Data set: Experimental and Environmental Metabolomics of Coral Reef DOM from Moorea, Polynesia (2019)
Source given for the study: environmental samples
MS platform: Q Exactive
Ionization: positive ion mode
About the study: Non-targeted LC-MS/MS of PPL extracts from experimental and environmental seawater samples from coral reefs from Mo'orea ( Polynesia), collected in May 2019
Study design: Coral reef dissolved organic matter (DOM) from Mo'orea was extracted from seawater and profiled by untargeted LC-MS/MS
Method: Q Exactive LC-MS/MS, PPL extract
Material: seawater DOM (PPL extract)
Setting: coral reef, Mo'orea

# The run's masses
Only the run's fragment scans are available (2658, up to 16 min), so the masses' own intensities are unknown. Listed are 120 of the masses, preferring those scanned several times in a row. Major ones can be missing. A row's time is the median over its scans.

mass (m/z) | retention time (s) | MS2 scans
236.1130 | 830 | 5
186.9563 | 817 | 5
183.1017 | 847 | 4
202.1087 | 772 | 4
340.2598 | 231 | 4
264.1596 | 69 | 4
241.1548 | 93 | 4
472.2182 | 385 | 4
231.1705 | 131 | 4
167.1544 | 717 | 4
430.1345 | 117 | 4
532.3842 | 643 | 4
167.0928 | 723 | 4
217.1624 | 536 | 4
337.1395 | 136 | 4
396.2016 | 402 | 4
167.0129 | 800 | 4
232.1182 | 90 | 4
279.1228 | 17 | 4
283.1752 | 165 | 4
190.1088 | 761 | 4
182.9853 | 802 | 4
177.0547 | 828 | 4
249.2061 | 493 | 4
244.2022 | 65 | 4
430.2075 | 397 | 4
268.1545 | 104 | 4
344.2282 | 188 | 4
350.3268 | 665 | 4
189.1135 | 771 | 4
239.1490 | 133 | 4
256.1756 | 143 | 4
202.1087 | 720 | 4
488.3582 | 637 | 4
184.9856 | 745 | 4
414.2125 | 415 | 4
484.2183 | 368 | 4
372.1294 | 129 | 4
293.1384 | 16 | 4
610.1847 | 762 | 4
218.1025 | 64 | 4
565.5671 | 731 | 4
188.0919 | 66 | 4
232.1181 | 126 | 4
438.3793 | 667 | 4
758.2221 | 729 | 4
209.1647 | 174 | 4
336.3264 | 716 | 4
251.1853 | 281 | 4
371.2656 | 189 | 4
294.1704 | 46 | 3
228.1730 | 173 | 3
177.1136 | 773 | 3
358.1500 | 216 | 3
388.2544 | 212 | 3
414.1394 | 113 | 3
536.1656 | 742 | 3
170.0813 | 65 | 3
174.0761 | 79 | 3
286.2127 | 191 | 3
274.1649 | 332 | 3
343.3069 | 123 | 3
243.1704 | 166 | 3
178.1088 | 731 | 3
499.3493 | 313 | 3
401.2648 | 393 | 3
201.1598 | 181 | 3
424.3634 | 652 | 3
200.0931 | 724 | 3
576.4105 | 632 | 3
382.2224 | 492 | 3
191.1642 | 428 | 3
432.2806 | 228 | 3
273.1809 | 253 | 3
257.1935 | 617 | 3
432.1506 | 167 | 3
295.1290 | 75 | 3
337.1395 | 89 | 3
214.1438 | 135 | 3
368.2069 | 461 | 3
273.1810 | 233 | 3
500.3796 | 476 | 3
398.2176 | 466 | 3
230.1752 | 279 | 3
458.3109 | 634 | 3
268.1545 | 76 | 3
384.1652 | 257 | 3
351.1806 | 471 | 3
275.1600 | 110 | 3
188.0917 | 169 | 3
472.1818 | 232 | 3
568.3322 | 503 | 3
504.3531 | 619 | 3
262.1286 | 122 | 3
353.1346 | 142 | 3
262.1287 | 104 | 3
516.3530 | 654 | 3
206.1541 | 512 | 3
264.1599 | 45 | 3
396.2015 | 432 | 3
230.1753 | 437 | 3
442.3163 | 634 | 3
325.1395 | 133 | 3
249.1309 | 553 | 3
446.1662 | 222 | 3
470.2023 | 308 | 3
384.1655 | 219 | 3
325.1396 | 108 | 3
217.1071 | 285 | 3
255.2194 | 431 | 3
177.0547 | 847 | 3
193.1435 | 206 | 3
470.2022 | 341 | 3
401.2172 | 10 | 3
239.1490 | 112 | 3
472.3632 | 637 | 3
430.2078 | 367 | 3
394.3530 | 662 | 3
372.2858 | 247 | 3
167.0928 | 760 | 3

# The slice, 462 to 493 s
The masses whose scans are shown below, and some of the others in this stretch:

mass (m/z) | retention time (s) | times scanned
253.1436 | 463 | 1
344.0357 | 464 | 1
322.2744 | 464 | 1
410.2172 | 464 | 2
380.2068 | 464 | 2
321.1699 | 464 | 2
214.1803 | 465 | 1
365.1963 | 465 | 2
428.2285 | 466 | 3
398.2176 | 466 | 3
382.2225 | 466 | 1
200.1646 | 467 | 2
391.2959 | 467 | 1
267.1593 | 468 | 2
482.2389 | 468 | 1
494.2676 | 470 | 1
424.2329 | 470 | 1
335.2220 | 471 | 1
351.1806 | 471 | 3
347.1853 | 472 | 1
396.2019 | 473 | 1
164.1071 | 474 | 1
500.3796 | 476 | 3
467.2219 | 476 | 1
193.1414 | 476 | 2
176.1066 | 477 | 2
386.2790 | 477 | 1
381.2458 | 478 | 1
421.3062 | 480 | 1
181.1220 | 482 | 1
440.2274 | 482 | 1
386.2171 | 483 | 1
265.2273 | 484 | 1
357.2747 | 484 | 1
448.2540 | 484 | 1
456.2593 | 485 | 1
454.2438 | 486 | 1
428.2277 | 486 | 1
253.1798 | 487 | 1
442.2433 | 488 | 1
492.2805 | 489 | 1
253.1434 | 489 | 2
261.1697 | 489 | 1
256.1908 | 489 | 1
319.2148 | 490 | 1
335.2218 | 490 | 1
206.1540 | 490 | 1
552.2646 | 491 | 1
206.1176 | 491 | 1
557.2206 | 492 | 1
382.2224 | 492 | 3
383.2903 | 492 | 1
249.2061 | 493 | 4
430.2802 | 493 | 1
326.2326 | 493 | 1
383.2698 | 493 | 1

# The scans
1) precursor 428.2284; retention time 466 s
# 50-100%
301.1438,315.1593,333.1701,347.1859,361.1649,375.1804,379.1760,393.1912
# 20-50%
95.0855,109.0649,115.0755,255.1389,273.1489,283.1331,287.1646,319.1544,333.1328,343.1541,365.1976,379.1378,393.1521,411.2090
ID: Fragments: 393.1912 C21H29O7+, 315.1593 C19H23O4+. Ion C21H34NO8+, likely [M+NH4]+ of C21H30O8; structure open.

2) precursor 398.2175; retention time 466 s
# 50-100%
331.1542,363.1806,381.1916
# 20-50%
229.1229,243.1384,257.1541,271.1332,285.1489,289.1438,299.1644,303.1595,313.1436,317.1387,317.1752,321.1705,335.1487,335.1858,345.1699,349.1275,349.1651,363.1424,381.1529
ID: Assigned ions: 381.1916 C20H29O7+, 363.1806 C20H27O6+, 349.1651 C19H25O6+, 331.1542 C19H23O5+. Ion C20H32NO7+, likely [M+NH4]+ of C20H28O7; structure open.

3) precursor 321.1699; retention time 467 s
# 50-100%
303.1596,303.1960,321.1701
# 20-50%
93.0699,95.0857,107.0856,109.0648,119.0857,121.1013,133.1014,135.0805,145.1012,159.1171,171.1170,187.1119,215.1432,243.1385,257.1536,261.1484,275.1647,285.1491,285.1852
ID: Ion C18H25O5+, likely [M+H]+ of C18H24O5; structure open.

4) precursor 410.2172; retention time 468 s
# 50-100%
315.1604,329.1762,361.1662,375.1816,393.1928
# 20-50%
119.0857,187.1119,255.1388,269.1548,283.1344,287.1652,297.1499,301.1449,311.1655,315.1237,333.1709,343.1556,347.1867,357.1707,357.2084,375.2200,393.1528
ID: Fragment formulas: 375.1816 C21H27O6+, 357.1707 C21H25O5+, 347.1867 C20H27O5+, 315.1604 C19H23O4+. Ion C21H32NO7+, likely [M+NH4]+ of C21H28O7; structure open.

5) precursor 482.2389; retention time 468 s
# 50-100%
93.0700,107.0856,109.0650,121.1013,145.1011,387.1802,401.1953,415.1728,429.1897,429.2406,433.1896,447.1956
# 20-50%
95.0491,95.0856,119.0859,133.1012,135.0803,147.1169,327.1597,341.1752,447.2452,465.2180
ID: Peaks explained: 401.1953 C23H29O6+, 387.1802 C22H27O6+, 145.1011 C11H13+. Ion C24H36NO9+, likely [M+NH4]+ of C24H32O9; structure open.

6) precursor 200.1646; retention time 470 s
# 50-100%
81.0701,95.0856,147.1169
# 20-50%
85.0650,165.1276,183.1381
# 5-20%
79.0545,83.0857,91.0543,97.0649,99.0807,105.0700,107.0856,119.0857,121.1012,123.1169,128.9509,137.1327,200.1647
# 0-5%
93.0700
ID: Fragments: 147.1169 C11H15+, 95.0856 C7H11+, 81.0701 C6H9+. Composition C11H22NO2+; not identified further.

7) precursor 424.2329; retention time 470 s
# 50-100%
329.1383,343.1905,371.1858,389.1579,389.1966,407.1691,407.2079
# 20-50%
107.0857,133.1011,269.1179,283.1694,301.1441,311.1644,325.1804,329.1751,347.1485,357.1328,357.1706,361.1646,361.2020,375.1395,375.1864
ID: Assigned product ions: 407.2079 C22H31O7+, 389.1966 C22H29O6+, 371.1858 C22H27O5+. Ion C22H34NO7+, likely [M+NH4]+ of C22H30O7; structure open.

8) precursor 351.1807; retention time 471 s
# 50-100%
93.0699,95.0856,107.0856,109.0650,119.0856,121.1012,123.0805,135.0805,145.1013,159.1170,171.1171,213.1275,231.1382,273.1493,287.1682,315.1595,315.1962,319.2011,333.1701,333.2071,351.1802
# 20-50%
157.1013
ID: Assigned ions: 333.1701 C19H25O5+, 273.1493 C17H21O3+, 159.1170 C12H15+. Ion C19H27O6+, likely [M+H]+ of C19H26O6; structure open.

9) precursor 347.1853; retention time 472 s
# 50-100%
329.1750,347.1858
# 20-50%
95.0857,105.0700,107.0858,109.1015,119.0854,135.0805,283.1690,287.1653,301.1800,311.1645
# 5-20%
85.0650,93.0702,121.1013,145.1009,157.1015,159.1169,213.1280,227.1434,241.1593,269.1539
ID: Assigned product ions: 329.1750 C20H25O4+, 301.1800 C19H25O3+, 283.1690 C19H23O2+. Composition C20H27O5+; not identified further.

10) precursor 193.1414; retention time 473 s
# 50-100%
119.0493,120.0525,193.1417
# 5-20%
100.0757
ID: Composition C12H18NO+; not identified further. What was isolated is the M+1 isotope of that ion.

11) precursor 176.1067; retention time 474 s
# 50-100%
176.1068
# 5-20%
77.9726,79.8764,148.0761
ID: Ion formula probably C11H14NO+.

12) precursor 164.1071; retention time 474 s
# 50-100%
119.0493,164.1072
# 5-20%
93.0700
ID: Composition C10H14NO+; not identified further. Likely class: Benzene and substituted derivatives.

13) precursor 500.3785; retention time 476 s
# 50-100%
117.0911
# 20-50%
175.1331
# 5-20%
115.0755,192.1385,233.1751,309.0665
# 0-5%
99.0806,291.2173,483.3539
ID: Assigned product ions: 233.1751 C12H25O4+, 175.1331 C9H19O3+, 117.0911 C6H13O2+, 115.0755 C6H11O2+. [M+NH4]+ of C24H50O9, probably PPG (8), CC(O)COC(C)COC(C)COC(C)COC(C)COC(C)COC(C)COC(C)CO. Likely class: Organooxygen compounds.
Candidates for C24H50O9 [M+NH4]+, with the chance of each: PPG (8), CC(O)COC(C)COC(C)COC(C)COC(C)COC(C)COC(C)COC(C)CO (75%) | OCCCOCCCOCCCOCCCOCCCOCCCOCCCOCCCO (5%) | CC(O)COC(C)COC(C)COC(C)COCC(C)OCC(C)OCC(C)OCC(C)O (4%) | none of these (16%)

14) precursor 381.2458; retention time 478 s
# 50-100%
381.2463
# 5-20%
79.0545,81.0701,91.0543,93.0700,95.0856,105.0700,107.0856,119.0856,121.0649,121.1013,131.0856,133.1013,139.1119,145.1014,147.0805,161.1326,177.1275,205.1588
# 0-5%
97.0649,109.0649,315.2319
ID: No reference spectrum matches. Ranked ion formulas (unconfirmed): C22H37O3S+ 0.53. Low-mass fragments fit 121.1013 C9H13+, 105.0700 C8H9+, 95.0856 C7H11+, 93.0700 C7H9+, 81.0701 C6H9+.

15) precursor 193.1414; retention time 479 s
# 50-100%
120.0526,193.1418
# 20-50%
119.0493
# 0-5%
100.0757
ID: Composition C12H18NO+; not identified further. What was isolated is the M+1 isotope of that ion.

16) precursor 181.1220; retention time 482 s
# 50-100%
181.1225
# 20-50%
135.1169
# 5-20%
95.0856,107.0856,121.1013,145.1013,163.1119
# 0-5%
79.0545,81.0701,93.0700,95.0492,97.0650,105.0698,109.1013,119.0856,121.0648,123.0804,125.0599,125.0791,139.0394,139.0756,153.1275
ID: Neutral losses: H2O (water) to 163.1119, CH2O2 (formic acid (or H2O + CO)) to 135.1169, C3H6O2 (methyl acetate or propionic acid) to 107.0856. Putatively Dihydroactinidiolide (C11H16O2, [M+H]+): CC1(C)CCCC2(C)OC(=O)C=C12 Isomers are not excluded. (Benzofurans)

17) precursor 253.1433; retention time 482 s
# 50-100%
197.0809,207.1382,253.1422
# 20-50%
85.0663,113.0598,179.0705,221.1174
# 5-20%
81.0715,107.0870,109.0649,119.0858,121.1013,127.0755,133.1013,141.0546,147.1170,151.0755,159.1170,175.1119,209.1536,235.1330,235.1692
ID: Fragment formulas: 207.1382 C13H19O2+, 197.0809 C10H13O4+. Ion C14H21O4+, likely [M+H]+ of C14H20O4; structure open.

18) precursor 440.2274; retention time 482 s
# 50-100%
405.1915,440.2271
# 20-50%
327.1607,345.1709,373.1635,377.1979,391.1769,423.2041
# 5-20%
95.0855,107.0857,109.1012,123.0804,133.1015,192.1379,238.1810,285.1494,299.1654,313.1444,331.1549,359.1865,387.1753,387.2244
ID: Assigned product ions: 405.1915 C22H29O7+, 359.1865 C21H27O5+, 345.1709 C20H25O5+, 313.1444 C19H21O4+. Composition C22H34NO8+; not identified further.

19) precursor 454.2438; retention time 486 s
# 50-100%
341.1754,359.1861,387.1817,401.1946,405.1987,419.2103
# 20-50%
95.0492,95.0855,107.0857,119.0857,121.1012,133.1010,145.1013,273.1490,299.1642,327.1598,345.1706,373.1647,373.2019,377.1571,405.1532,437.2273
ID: Ion C23H36NO8+, likely [M+NH4]+ of C23H32O8; structure open. Likely class: Prenol lipids.

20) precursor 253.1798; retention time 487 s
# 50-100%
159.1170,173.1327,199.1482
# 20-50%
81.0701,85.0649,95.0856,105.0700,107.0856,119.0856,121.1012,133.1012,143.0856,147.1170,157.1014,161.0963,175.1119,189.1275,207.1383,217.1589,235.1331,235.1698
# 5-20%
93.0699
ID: Fragments: 173.1327 C13H17+, 159.1170 C12H15+. Ion C15H25O3+, likely [M+H]+ of C15H24O3; structure open.

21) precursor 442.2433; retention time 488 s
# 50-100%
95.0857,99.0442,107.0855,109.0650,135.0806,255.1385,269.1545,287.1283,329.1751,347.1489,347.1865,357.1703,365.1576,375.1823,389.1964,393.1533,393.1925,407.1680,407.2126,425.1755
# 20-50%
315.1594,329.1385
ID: Fragments: 393.1925 C21H29O7+, 329.1751 C20H25O4+. Ion C22H36NO8+, likely [M+NH4]+ of C22H32O8; structure open.

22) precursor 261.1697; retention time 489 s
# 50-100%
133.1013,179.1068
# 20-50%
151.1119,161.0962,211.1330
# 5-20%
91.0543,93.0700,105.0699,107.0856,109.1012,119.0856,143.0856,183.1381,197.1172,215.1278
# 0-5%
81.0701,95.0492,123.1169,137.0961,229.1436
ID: Assigned ions: 179.1068 C11H15O2+, 161.0962 C11H13O+, 151.1119 C10H15O+, 133.1013 C10H13+. Ion C13H25O5+, likely [M+H]+ of C13H24O5; structure open.

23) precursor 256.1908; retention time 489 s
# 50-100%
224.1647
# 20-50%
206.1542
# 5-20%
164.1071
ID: Peaks explained: 224.1647 C13H22NO2+, 206.1542 C13H20NO+. Ion C14H26NO3+, likely [M+H]+ of C14H25NO3; structure open.

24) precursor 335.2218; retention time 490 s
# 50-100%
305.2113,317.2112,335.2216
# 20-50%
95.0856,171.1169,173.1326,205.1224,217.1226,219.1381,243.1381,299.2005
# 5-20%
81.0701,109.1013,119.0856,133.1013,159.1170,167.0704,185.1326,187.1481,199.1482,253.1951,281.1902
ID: Assigned product ions: 317.2112 C20H29O3+, 305.2113 C19H29O3+, 299.2005 C20H27O2+. Composition C20H31O4+; not identified further.

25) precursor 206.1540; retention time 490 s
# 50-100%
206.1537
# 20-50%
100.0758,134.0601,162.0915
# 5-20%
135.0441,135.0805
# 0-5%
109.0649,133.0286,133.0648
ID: Peaks explained: 162.0915 C10H12NO+, 134.0601 C8H8NO+, 100.0758 C5H10NO+. Composition C13H20NO+; not identified further.

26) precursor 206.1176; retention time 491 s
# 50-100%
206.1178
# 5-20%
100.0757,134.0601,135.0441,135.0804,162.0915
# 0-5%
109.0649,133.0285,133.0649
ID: Assigned product ions: 162.0915 C10H12NO+, 134.0601 C8H8NO+, 100.0757 C5H10NO+. Composition C12H16NO2+; not identified further. Possibly formed in the source.

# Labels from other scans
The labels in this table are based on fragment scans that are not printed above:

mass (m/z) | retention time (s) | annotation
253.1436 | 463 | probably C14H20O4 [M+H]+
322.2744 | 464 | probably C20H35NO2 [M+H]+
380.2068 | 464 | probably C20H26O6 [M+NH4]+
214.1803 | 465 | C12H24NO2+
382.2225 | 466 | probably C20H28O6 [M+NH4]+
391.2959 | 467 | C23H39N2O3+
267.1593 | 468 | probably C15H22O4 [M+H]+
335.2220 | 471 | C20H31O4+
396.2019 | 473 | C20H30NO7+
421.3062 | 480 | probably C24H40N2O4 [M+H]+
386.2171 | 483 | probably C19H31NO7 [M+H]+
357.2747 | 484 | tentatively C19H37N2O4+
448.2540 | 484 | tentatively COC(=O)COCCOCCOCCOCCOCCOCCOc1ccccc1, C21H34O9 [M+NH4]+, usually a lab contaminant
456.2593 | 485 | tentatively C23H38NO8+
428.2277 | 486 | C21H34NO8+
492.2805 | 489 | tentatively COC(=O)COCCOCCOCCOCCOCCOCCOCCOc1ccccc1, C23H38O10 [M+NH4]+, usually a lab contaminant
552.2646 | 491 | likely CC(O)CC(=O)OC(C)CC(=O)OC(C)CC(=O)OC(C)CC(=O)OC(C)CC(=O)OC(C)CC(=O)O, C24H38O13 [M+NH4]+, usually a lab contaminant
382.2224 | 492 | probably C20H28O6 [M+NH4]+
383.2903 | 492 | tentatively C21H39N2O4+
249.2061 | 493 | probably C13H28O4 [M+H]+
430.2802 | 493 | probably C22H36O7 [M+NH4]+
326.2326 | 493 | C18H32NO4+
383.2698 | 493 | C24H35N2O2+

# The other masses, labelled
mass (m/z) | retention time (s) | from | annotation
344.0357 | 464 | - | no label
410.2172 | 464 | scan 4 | probably C21H28O7 [M+NH4]+
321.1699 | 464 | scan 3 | probably C18H24O5 [M+H]+
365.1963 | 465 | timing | probably [M+H]+ of the molecule that gives 382.2225 (C20H28O6)
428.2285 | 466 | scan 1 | probably C21H30O8 [M+NH4]+
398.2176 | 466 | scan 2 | probably C20H28O7 [M+NH4]+
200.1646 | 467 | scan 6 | C11H22NO2+
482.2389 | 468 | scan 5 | probably C24H32O9 [M+NH4]+
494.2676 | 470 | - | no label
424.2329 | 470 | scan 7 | probably C22H30O7 [M+NH4]+
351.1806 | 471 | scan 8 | probably C19H26O6 [M+H]+
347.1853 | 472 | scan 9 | C20H27O5+
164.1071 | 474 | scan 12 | C10H14NO+
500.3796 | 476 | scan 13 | likely PPG (8), C24H50O9 [M+NH4]+, usually a lab contaminant
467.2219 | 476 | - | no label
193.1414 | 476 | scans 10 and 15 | perhaps an isotope peak of C12H18NO+
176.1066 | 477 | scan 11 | tentatively C11H14NO+
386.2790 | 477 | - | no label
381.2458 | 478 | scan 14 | no label
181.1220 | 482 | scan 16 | putatively Dihydroactinidiolide, C11H16O2 [M+H]+
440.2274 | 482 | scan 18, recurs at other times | C22H34NO8+ (perhaps background, or a peak's tail)
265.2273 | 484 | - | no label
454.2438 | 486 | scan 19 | probably C23H32O8 [M+NH4]+
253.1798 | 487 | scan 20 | probably C15H24O3 [M+H]+
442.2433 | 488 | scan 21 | probably C22H32O8 [M+NH4]+
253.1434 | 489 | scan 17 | probably C14H20O4 [M+H]+
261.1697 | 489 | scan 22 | probably C13H24O5 [M+H]+
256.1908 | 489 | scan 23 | probably C14H25NO3 [M+H]+
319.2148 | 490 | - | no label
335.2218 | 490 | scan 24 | C20H31O4+
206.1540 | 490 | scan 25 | C13H20NO+
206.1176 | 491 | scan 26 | C12H16NO2+
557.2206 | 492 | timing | probably [M+Na]+ of the molecule that gives 552.2646 (C24H38O13), usually a lab contaminant

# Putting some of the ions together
- At 466 s, 2 masses probably come from one molecule, C20H28O6: 382.2225 [M+NH4]+ and 365.1963 [M+H]+.
- At 491 s, 2 masses probably come from one molecule, likely CC(O)CC(=O)OC(C)CC(=O)OC(C)CC(=O)OC(C)CC(=O)OC(C)CC(=O)OC(C)CC(=O)O (C24H38O13), usually a lab contaminant: 552.2646 [M+NH4]+ and 557.2206 [M+Na]+.